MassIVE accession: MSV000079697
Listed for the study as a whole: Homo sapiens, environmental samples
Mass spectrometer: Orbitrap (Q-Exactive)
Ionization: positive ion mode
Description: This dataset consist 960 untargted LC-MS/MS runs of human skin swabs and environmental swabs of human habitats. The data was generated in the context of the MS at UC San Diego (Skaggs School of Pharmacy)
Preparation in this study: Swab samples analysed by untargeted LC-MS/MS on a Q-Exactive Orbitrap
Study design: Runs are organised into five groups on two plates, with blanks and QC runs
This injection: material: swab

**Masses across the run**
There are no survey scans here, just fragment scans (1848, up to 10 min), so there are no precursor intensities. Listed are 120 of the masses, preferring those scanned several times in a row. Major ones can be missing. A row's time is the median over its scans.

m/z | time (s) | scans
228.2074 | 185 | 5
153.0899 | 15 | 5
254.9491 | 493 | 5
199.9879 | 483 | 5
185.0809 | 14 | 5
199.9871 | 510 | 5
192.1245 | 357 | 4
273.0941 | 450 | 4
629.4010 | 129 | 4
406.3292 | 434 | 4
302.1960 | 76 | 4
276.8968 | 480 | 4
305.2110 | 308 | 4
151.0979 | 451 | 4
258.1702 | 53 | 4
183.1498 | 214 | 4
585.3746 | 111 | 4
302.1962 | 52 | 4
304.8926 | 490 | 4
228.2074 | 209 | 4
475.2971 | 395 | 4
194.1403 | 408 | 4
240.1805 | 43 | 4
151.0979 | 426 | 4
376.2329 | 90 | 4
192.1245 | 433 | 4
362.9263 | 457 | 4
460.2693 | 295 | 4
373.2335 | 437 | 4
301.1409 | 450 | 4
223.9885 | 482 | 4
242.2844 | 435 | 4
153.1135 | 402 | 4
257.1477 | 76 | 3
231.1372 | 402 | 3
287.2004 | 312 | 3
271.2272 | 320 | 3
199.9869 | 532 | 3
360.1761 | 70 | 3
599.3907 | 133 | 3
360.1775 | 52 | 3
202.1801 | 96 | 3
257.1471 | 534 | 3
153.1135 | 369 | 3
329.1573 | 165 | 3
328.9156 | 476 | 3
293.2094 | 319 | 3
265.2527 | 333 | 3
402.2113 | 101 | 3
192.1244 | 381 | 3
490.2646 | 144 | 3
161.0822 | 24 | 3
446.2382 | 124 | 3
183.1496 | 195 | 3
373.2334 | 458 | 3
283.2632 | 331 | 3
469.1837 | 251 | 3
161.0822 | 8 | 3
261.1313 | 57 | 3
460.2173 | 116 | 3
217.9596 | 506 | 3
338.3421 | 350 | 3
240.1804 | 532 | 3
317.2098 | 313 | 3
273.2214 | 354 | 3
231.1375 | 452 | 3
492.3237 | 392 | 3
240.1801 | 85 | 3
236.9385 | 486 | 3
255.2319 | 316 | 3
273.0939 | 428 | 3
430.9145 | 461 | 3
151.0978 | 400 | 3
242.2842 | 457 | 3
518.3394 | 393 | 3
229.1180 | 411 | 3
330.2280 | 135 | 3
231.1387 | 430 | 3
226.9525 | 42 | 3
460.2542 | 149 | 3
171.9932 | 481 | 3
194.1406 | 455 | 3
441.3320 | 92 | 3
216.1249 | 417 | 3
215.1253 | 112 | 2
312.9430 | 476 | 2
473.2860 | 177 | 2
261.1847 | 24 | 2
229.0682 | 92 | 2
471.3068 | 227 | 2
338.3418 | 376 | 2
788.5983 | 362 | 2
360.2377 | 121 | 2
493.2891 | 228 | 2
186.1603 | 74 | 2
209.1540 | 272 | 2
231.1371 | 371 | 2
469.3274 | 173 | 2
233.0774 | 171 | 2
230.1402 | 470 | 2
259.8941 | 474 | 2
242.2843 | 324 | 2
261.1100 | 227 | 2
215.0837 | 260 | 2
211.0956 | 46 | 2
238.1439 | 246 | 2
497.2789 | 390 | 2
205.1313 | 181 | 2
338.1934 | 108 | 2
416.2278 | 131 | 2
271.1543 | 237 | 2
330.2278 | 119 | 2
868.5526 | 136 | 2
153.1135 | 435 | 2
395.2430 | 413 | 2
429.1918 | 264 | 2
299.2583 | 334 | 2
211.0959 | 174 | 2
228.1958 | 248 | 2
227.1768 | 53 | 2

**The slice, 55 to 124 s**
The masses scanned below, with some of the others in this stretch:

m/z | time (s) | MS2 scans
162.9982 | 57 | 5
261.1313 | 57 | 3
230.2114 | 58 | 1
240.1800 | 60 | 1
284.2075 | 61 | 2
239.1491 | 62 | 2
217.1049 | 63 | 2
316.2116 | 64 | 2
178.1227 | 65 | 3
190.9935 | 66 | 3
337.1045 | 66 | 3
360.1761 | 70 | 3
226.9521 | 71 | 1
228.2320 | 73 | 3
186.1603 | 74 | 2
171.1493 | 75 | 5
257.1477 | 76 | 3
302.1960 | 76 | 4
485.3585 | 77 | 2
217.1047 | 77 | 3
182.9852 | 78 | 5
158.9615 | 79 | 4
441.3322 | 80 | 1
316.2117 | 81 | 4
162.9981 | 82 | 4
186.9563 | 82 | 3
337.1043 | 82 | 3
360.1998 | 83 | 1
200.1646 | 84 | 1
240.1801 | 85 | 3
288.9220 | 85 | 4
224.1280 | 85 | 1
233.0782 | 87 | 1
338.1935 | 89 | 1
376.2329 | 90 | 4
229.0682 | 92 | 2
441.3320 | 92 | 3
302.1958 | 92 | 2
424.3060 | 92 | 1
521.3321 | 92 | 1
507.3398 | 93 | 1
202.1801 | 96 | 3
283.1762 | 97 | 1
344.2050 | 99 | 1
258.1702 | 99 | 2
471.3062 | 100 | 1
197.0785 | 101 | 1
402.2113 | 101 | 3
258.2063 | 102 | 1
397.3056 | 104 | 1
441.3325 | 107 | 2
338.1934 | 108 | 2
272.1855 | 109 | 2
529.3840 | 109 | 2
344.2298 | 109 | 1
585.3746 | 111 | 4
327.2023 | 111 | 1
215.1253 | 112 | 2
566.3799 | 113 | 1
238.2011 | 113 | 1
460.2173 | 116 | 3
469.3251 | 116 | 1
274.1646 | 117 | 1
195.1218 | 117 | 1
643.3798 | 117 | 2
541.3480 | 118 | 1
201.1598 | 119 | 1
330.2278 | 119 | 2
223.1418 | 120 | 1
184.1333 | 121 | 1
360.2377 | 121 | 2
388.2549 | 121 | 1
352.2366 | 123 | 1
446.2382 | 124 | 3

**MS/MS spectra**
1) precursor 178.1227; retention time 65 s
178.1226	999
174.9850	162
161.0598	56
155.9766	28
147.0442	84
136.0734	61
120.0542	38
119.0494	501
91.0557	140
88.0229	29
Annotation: Ion formula C11H16NO+; adduct and structure open.

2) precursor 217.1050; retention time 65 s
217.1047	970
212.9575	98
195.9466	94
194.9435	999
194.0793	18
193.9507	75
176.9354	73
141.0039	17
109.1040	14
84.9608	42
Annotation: Likely inorganic or metal-containing ion. Estimated probability 0.80.

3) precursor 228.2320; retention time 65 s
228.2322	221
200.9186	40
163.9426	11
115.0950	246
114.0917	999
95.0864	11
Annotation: Ion C14H30NO+, likely [M+H]+ of C14H29NO; structure open. This scan alone may not settle the call. Estimated probability 0.71.
Peak assignments: 114.0917 C6H12NO+ | 228.2322 C14H30NO+ (precursor)
Ranked candidates for C14H29NO [M+H]+: Tetradecanamide, CCCCCCCCCCCCCC(N)=O, p=0.14 | N-dodecylacetamide, CCCCCCCCCCCCNC(C)=O, p=0.03 | N-heptylheptanamide, CCCCCCCNC(=O)CCCCCC, p=0.03 | other, p=0.80

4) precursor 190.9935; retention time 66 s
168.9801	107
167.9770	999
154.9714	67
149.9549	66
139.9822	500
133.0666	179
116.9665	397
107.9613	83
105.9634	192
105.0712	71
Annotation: Likely inorganic or metal-containing ion. Estimated probability 0.80.

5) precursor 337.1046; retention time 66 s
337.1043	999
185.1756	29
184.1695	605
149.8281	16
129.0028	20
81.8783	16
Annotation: Ion formula C18H18NaO5+; adduct and structure open. Another ion of the same compound would help confirm this.

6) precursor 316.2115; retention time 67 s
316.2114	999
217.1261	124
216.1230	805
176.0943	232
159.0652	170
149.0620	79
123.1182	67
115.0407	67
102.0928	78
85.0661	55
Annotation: Ion C16H30NO5+, likely [M+H]+ of C16H29NO5; structure open. This scan alone may not settle the call. Estimated probability 0.92.
Peak assignments: 123.1182 C9H15+ | 159.0652 C7H11O4+ | 216.1230 C10H18NO4+ | 316.2114 C16H30NO5+ (precursor)
Ranked candidates for C16H29NO5 [M+H]+: COC(=O)CCC(=O)OCCN1C(C)(C)CC(O)CC1(C)C, p=0.44 | C=C(CC(=O)OC)OOCCN1C(C)(C)CC(O)CC1(C)C, p=0.05 | COC(=O)CCC(=O)OCCN1C(C)(C)CCC(O)C1(C)C, p=0.03 | other, p=0.48

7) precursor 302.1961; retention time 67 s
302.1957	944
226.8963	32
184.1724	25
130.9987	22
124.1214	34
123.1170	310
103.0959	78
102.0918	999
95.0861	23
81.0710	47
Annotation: Tentatively CC1(C)CC(OC(=O)CCC(=O)O)CC(C)(C)N1CCO (C15H27NO5, [M+H]+). Estimated probability 0.65.
Peak assignments: 81.0710 C6H9+ | 102.0918 C5H12NO+ | 123.1170 C9H15+ | 302.1957 C15H28NO5+ (precursor)
Ranked candidates for C15H27NO5 [M+H]+: CC1(C)CC(OC(=O)CCC(=O)O)CC(C)(C)N1CCO, p=0.65 | CC1(C)CC(O)CC(C)(C)N1CCOC(=O)CCC(=O)O, p=0.05 | CCON1C(C)(C)CC(OC(=O)CCC(=O)O)CC1(C)C, p=0.04 | CC(O)N1C(C)(C)CC(OC(=O)CCC(=O)O)CC1(C)C, p=0.03 | other, p=0.23

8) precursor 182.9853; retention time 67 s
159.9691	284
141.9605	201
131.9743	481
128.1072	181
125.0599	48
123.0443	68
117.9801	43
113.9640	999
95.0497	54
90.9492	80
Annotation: Likely iron adduct ion: FeC5H7N2O2+. This scan alone may not settle the call. Estimated probability 0.92.

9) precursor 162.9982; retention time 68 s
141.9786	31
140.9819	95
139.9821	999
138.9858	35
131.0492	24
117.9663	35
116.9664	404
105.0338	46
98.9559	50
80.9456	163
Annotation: Likely inorganic or metal-containing ion. Estimated probability 0.80.

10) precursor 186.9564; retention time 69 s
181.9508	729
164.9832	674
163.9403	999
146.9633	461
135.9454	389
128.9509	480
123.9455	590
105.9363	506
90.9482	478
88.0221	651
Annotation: Likely inorganic or metal-containing ion. Estimated probability 0.80.

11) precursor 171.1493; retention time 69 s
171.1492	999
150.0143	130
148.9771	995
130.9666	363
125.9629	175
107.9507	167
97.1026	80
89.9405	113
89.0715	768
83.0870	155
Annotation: Tentative composition C9H19N2O+. Some main peaks are unassigned, so the spectrum may be mixed.

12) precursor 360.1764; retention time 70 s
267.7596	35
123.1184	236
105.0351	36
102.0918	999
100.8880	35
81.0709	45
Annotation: Tentative formulas, best first: C21H24F2NO2+ 0.20. Fragments with one fitting formula: 102.0918 C5H12NO+.

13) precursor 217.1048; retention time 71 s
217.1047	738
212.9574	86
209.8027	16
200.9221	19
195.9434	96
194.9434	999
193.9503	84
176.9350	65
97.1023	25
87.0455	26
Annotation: Likely inorganic or metal-containing ion. Estimated probability 0.80.

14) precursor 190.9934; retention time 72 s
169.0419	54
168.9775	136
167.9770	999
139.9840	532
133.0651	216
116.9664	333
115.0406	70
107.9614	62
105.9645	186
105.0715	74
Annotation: Likely inorganic or metal-containing ion. Estimated probability 0.80.

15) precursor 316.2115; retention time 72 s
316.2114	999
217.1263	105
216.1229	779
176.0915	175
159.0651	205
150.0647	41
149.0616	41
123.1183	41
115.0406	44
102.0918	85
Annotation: Ion C16H30NO5+, likely [M+H]+ of C16H29NO5; structure open. This scan alone may not settle the call. Estimated probability 0.92.
Peak assignments: 102.0918 C5H12NO+ | 159.0651 C7H11O4+ | 176.0915 C7H14NO4+ | 216.1229 C10H18NO4+ | 316.2114 C16H30NO5+ (precursor)
Ranked candidates for C16H29NO5 [M+H]+: COC(=O)CCC(=O)OCCN1C(C)(C)CC(O)CC1(C)C, p=0.44 | C=C(CC(=O)OC)OOCCN1C(C)(C)CC(O)CC1(C)C, p=0.05 | COC(=O)CCC(=O)OCCN1C(C)(C)CCC(O)C1(C)C, p=0.03 | other, p=0.48

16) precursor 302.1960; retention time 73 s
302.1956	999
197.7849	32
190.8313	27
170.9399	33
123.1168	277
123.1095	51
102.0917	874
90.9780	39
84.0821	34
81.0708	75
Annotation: Tentatively CC1(C)CC(OC(=O)CCC(=O)O)CC(C)(C)N1CCO (C15H27NO5, [M+H]+). Estimated probability 0.64.
Peak assignments: 81.0708 C6H9+ | 102.0917 C5H12NO+ | 123.1168 C9H15+ | 302.1956 C15H28NO5+ (precursor)
Ranked candidates for C15H27NO5 [M+H]+: CC1(C)CC(OC(=O)CCC(=O)O)CC(C)(C)N1CCO, p=0.64 | CC1(C)CC(O)CC(C)(C)N1CCOC(=O)CCC(=O)O, p=0.05 | CCON1C(C)(C)CC(OC(=O)CCC(=O)O)CC1(C)C, p=0.04 | CC(O)N1C(C)(C)CC(OC(=O)CCC(=O)O)CC1(C)C, p=0.03 | other, p=0.24

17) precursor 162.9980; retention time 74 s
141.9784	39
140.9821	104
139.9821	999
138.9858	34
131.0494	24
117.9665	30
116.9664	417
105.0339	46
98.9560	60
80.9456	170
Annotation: Likely inorganic or metal-containing ion. Estimated probability 0.80.

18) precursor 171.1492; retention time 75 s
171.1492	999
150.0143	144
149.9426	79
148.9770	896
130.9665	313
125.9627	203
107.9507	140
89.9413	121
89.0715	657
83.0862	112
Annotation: Tentative composition C9H19N2O+. This scan alone may not settle the call. Some main peaks are unassigned, so the spectrum may be mixed.

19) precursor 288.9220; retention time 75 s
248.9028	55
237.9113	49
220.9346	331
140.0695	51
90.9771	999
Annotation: Likely inorganic or metal-containing ion. Estimated probability 0.80.

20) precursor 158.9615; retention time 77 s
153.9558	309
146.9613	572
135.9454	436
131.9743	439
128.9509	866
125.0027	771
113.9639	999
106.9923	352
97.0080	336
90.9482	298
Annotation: Likely salt cluster ion. Estimated probability 0.80.

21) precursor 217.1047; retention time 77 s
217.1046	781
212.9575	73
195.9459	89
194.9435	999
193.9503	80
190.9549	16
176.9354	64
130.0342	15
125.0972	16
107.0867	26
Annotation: Likely inorganic or metal-containing ion. Estimated probability 0.80.

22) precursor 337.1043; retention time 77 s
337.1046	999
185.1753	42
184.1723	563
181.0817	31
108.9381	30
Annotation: Ion formula C18H18NaO5+; adduct and structure open. Another ion of the same compound would help confirm this.

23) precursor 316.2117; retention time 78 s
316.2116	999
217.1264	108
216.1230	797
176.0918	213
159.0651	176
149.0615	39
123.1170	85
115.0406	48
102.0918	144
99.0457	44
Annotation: Tentatively COC(=O)CCC(=O)OCCN1C(C)(C)CC(O)CC1(C)C (C16H29NO5, [M+H]+). Estimated probability 0.65.
Peak assignments: 102.0918 C5H12NO+ | 123.1170 C9H15+ | 159.0651 C7H11O4+ | 176.0918 C7H14NO4+ | 216.1230 C10H18NO4+ | 316.2116 C16H30NO5+ (precursor)
Ranked candidates for C16H29NO5 [M+H]+: COC(=O)CCC(=O)OCCN1C(C)(C)CC(O)CC1(C)C, p=0.65 | C=C(CC(=O)OC)OOCCN1C(C)(C)CC(O)CC1(C)C, p=0.06 | COC(=O)CCC(=O)OCCN1C(C)(C)CCC(O)C1(C)C, p=0.03 | other, p=0.26

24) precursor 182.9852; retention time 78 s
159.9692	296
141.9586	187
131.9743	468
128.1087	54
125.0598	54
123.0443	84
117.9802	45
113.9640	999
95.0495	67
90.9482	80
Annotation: Likely iron adduct ion: FeC5H7N2O2+. Estimated probability 0.93.

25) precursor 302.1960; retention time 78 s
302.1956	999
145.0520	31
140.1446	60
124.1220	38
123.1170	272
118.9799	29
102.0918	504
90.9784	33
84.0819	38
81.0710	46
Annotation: Tentatively CC1(C)CC(OC(=O)CCC(=O)O)CC(C)(C)N1CCO (C15H27NO5, [M+H]+). Estimated probability 0.63.
Peak assignments: 81.0710 C6H9+ | 84.0819 C5H10N+ | 102.0918 C5H12NO+ | 123.1170 C9H15+ | 140.1446 C9H18N+ | 302.1956 C15H28NO5+ (precursor)
Ranked candidates for C15H27NO5 [M+H]+: CC1(C)CC(OC(=O)CCC(=O)O)CC(C)(C)N1CCO, p=0.63 | CC1(C)CC(O)CC(C)(C)N1CCOC(=O)CCC(=O)O, p=0.05 | CCON1C(C)(C)CC(OC(=O)CCC(=O)O)CC1(C)C, p=0.04 | CC(O)N1C(C)(C)CC(OC(=O)CCC(=O)O)CC1(C)C, p=0.03 | other, p=0.25

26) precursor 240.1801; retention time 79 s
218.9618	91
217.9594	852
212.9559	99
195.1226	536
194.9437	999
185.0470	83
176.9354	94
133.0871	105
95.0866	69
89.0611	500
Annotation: Ion C10H26NO5+, likely [M+NH4]+ of C10H22O5; structure open. Some main peaks are unassigned, so the spectrum may be mixed.

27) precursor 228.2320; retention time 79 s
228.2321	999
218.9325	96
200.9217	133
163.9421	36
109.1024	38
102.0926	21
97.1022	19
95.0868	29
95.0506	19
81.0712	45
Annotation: Likely inorganic or metal-containing ion. This scan alone may not settle the call. Estimated probability 0.78.

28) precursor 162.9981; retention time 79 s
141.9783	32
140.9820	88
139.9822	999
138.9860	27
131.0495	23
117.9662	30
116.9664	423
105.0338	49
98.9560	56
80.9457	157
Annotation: Likely inorganic or metal-containing ion. Estimated probability 0.80.

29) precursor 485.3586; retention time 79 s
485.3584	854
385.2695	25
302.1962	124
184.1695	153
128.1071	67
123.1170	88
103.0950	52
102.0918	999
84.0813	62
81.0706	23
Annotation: Likely CC1(C)CC(OC(=O)CCC(=O)OC2CC(C)(C)N(CCO)C(C)(C)C2)CC(C)(C)N1CCO (C26H48N2O6, [M+H]+). Estimated probability 0.72. Class: Piperidines.
Peak assignments: 84.0813 C5H10N+ tetrahydropyridinium (piperidine type) | 102.0918 C5H12NO+ | 123.1170 C9H15+ | 128.1071 C7H14NO+ | 184.1695 C11H22NO+ from *C1CC(C)(C)N(CCO)C(C)(C)C1 | 302.1962 C15H28NO5+ from *OC(=O)CCC(=O)OC1CC(C)(C)N(CCO)C(C)(C)C1 | 485.3584 C26H49N2O6+ (precursor)
Ranked candidates for C26H48N2O6 [M+H]+: CC1(C)CC(OC(=O)CCC(=O)OC2CC(C)(C)N(CCO)C(C)(C)C2)CC(C)(C)N1CCO, p=0.72 | CCON1C(C)(C)CC(OC(=O)CCC(=O)OC2CC(C)(C)N(OCC)C(C)(C)C2)CC1(C)C, p=0.04 | other, p=0.24

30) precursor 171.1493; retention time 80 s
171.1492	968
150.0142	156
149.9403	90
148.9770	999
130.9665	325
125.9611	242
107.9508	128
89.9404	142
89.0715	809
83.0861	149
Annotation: Tentative composition C9H19N2O+. Some main peaks are unassigned, so the spectrum may be mixed.

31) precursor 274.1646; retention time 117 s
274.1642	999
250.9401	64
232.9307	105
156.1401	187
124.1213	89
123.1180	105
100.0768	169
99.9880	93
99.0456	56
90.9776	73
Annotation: Ion formula C13H24NO5+; adduct and structure open. This scan alone may not settle the call.

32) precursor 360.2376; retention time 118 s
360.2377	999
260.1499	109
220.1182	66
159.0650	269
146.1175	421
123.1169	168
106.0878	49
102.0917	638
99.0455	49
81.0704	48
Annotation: Ion C18H34NO6+, likely [M+H]+ of C18H33NO6; structure open. Estimated probability 0.91. Class: Fatty Acyls. This scan alone may not settle the call.
Peak assignments: 81.0704 C6H9+ | 102.0917 C5H12NO+ | 123.1169 C9H15+ | 146.1175 C7H16NO2+ | 159.0650 C7H11O4+ | 220.1182 C9H18NO5+ | 260.1499 C12H22NO5+ | 360.2377 C18H34NO6+ (precursor)
Ranked candidates for C18H33NO6 [M+H]+: COC(=O)CCC(=O)OCCOCCN1C(C)(C)CC(O)CC1(C)C (in silico), p=0.11 | COC(=O)CCC(=O)OC1CC(C)(C)N(OCC(C)(C)O)C(C)(C)C1, p=0.06 | other, p=0.83

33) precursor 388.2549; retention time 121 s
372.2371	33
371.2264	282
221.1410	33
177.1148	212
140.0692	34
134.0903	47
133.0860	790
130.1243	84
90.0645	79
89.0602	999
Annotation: Ion formula C16H38NO9+; adduct and structure open. Estimated probability 0.92. Class: Organooxygen compounds. This scan alone may not settle the call.
Peak assignments: 89.0602 C4H9O2+ | 133.0860 C6H13O3+ | 177.1148 C11H15NO+•

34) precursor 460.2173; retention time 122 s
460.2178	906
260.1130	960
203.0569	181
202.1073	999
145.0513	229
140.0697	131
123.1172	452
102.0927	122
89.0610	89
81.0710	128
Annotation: Fragments with one fitting formula: 145.0513 C7H5N4+, 123.1172 C9H15+.

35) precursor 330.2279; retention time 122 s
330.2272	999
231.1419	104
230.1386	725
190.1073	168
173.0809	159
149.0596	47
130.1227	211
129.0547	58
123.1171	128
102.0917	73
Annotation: Ion C17H32NO5+, likely [M+H]+ of C17H31NO5; structure open. Estimated probability 0.81.
Peak assignments: 102.0917 C5H12NO+ | 123.1171 C9H15+ | 129.0547 C6H9O3+ | 130.1227 C7H16NO+ | 149.0596 C9H9O2+ | 173.0809 C8H13O4+ | 190.1073 C8H16NO4+ | 230.1386 C11H20NO4+ | 330.2272 C17H32NO5+ (precursor)
Ranked candidates for C17H31NO5 [M+H]+: CCOC(=O)CCC(=O)OCCN1C(C)(C)CC(O)CC1(C)C (in silico), p=0.15 | CCOC(=O)CCC(=O)OC(C)N1C(C)(C)CC(O)CC1(C)C, p=0.09 | other, p=0.76

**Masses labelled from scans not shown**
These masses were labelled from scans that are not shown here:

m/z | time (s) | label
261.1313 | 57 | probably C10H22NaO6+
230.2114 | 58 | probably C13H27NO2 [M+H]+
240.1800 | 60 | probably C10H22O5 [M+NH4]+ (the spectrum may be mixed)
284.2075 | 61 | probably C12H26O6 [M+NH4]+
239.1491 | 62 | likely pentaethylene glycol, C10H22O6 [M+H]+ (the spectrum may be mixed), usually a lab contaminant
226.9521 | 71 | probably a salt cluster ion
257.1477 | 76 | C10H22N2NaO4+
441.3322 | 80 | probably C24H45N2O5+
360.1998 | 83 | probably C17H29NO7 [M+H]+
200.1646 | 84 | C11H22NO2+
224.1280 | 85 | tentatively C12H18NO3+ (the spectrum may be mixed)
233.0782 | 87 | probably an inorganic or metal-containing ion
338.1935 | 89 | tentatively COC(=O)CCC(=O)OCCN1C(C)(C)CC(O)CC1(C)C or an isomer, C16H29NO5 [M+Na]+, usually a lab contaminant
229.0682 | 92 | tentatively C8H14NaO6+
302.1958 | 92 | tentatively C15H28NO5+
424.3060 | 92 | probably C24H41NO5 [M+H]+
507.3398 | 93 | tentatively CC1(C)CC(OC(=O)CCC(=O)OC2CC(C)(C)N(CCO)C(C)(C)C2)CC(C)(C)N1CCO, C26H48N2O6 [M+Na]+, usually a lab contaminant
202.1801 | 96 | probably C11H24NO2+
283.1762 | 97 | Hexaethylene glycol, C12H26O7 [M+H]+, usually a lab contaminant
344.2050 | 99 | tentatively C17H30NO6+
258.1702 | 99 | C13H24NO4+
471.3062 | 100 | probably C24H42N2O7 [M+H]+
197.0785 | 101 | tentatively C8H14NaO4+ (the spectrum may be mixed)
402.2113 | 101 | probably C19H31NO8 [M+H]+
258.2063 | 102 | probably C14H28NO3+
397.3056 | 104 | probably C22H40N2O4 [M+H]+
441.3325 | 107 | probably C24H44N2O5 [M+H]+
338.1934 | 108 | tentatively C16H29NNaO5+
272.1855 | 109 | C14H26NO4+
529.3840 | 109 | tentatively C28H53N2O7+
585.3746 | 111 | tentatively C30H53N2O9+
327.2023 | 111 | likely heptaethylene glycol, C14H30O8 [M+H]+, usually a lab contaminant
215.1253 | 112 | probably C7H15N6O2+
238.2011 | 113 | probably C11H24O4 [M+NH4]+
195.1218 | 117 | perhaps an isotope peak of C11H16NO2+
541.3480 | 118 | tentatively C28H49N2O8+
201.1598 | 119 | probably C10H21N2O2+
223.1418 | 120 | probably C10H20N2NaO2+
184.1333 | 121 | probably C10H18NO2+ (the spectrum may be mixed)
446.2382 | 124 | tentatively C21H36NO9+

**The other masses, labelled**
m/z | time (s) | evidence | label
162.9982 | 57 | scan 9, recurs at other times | probably an inorganic or metal-containing ion (perhaps background, or a peak's tail)
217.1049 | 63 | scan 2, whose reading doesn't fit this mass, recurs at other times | unlabelled (perhaps background, or a peak's tail)
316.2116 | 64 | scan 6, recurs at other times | probably C16H29NO5 [M+H]+ (perhaps background, or a peak's tail)
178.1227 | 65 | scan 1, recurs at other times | probably C11H16NO+ (perhaps background, or a peak's tail)
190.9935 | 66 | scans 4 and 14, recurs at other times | probably an inorganic or metal-containing ion (perhaps background, or a peak's tail)
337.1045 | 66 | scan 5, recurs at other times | probably C18H18NaO5+ (perhaps background, or a peak's tail)
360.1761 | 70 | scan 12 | unlabelled
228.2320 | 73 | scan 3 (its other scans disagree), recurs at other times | probably C14H29NO [M+H]+ (perhaps background, or a peak's tail)
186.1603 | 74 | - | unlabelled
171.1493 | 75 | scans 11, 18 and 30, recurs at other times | tentatively C9H19N2O+ (the spectrum may be mixed) (perhaps background, or a peak's tail)
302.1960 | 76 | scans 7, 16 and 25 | tentatively CC1(C)CC(OC(=O)CCC(=O)O)CC(C)(C)N1CCO, C15H27NO5 [M+H]+, usually a lab contaminant
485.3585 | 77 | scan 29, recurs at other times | likely CC1(C)CC(OC(=O)CCC(=O)OC2CC(C)(C)N(CCO)C(C)(C)C2)CC(C)(C)N1CCO, C26H48N2O6 [M+H]+, usually a lab contaminant (perhaps background, or a peak's tail)
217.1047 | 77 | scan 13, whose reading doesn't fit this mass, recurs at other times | unlabelled (perhaps background, or a peak's tail)
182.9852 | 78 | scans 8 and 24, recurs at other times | probably an iron adduct ion (perhaps background, or a peak's tail)
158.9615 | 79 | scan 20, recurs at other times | probably a salt cluster ion (perhaps background, or a peak's tail)
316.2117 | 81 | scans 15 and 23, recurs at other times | tentatively COC(=O)CCC(=O)OCCN1C(C)(C)CC(O)CC1(C)C, C16H29NO5 [M+H]+, usually a lab contaminant (perhaps background, or a peak's tail)
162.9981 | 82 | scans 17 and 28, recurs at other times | probably an inorganic or metal-containing ion (perhaps background, or a peak's tail)
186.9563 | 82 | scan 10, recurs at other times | probably an inorganic or metal-containing ion (perhaps background, or a peak's tail)
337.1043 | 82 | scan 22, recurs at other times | probably C18H18NaO5+ (perhaps background, or a peak's tail)
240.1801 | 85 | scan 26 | probably C10H22O5 [M+NH4]+ (the spectrum may be mixed)
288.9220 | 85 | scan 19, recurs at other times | probably an inorganic or metal-containing ion (perhaps background, or a peak's tail)
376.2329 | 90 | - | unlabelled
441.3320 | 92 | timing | probably [M+NH4]+ of the molecule that gives 424.3060 (C24H41NO5)
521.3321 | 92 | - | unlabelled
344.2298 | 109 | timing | probably [M+NH4]+ of the molecule that gives 327.2023 (likely heptaethylene glycol), usually a lab contaminant
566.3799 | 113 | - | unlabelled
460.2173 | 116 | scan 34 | unlabelled
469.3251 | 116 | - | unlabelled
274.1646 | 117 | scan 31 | probably C13H24NO5+
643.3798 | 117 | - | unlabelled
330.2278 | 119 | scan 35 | probably C17H31NO5 [M+H]+
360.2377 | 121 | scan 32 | probably C18H33NO6 [M+H]+
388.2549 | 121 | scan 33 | probably C16H38NO9+
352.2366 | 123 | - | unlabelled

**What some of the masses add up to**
- At 92 s, 2 masses probably come from one molecule, C24H41NO5: 424.3060 [M+H]+ and 441.3320 [M+NH4]+.
- At 111 s, 2 masses probably come from one molecule, likely heptaethylene glycol (C14H30O8), usually a lab contaminant: 327.2023 [M+H]+ and 344.2298 [M+NH4]+.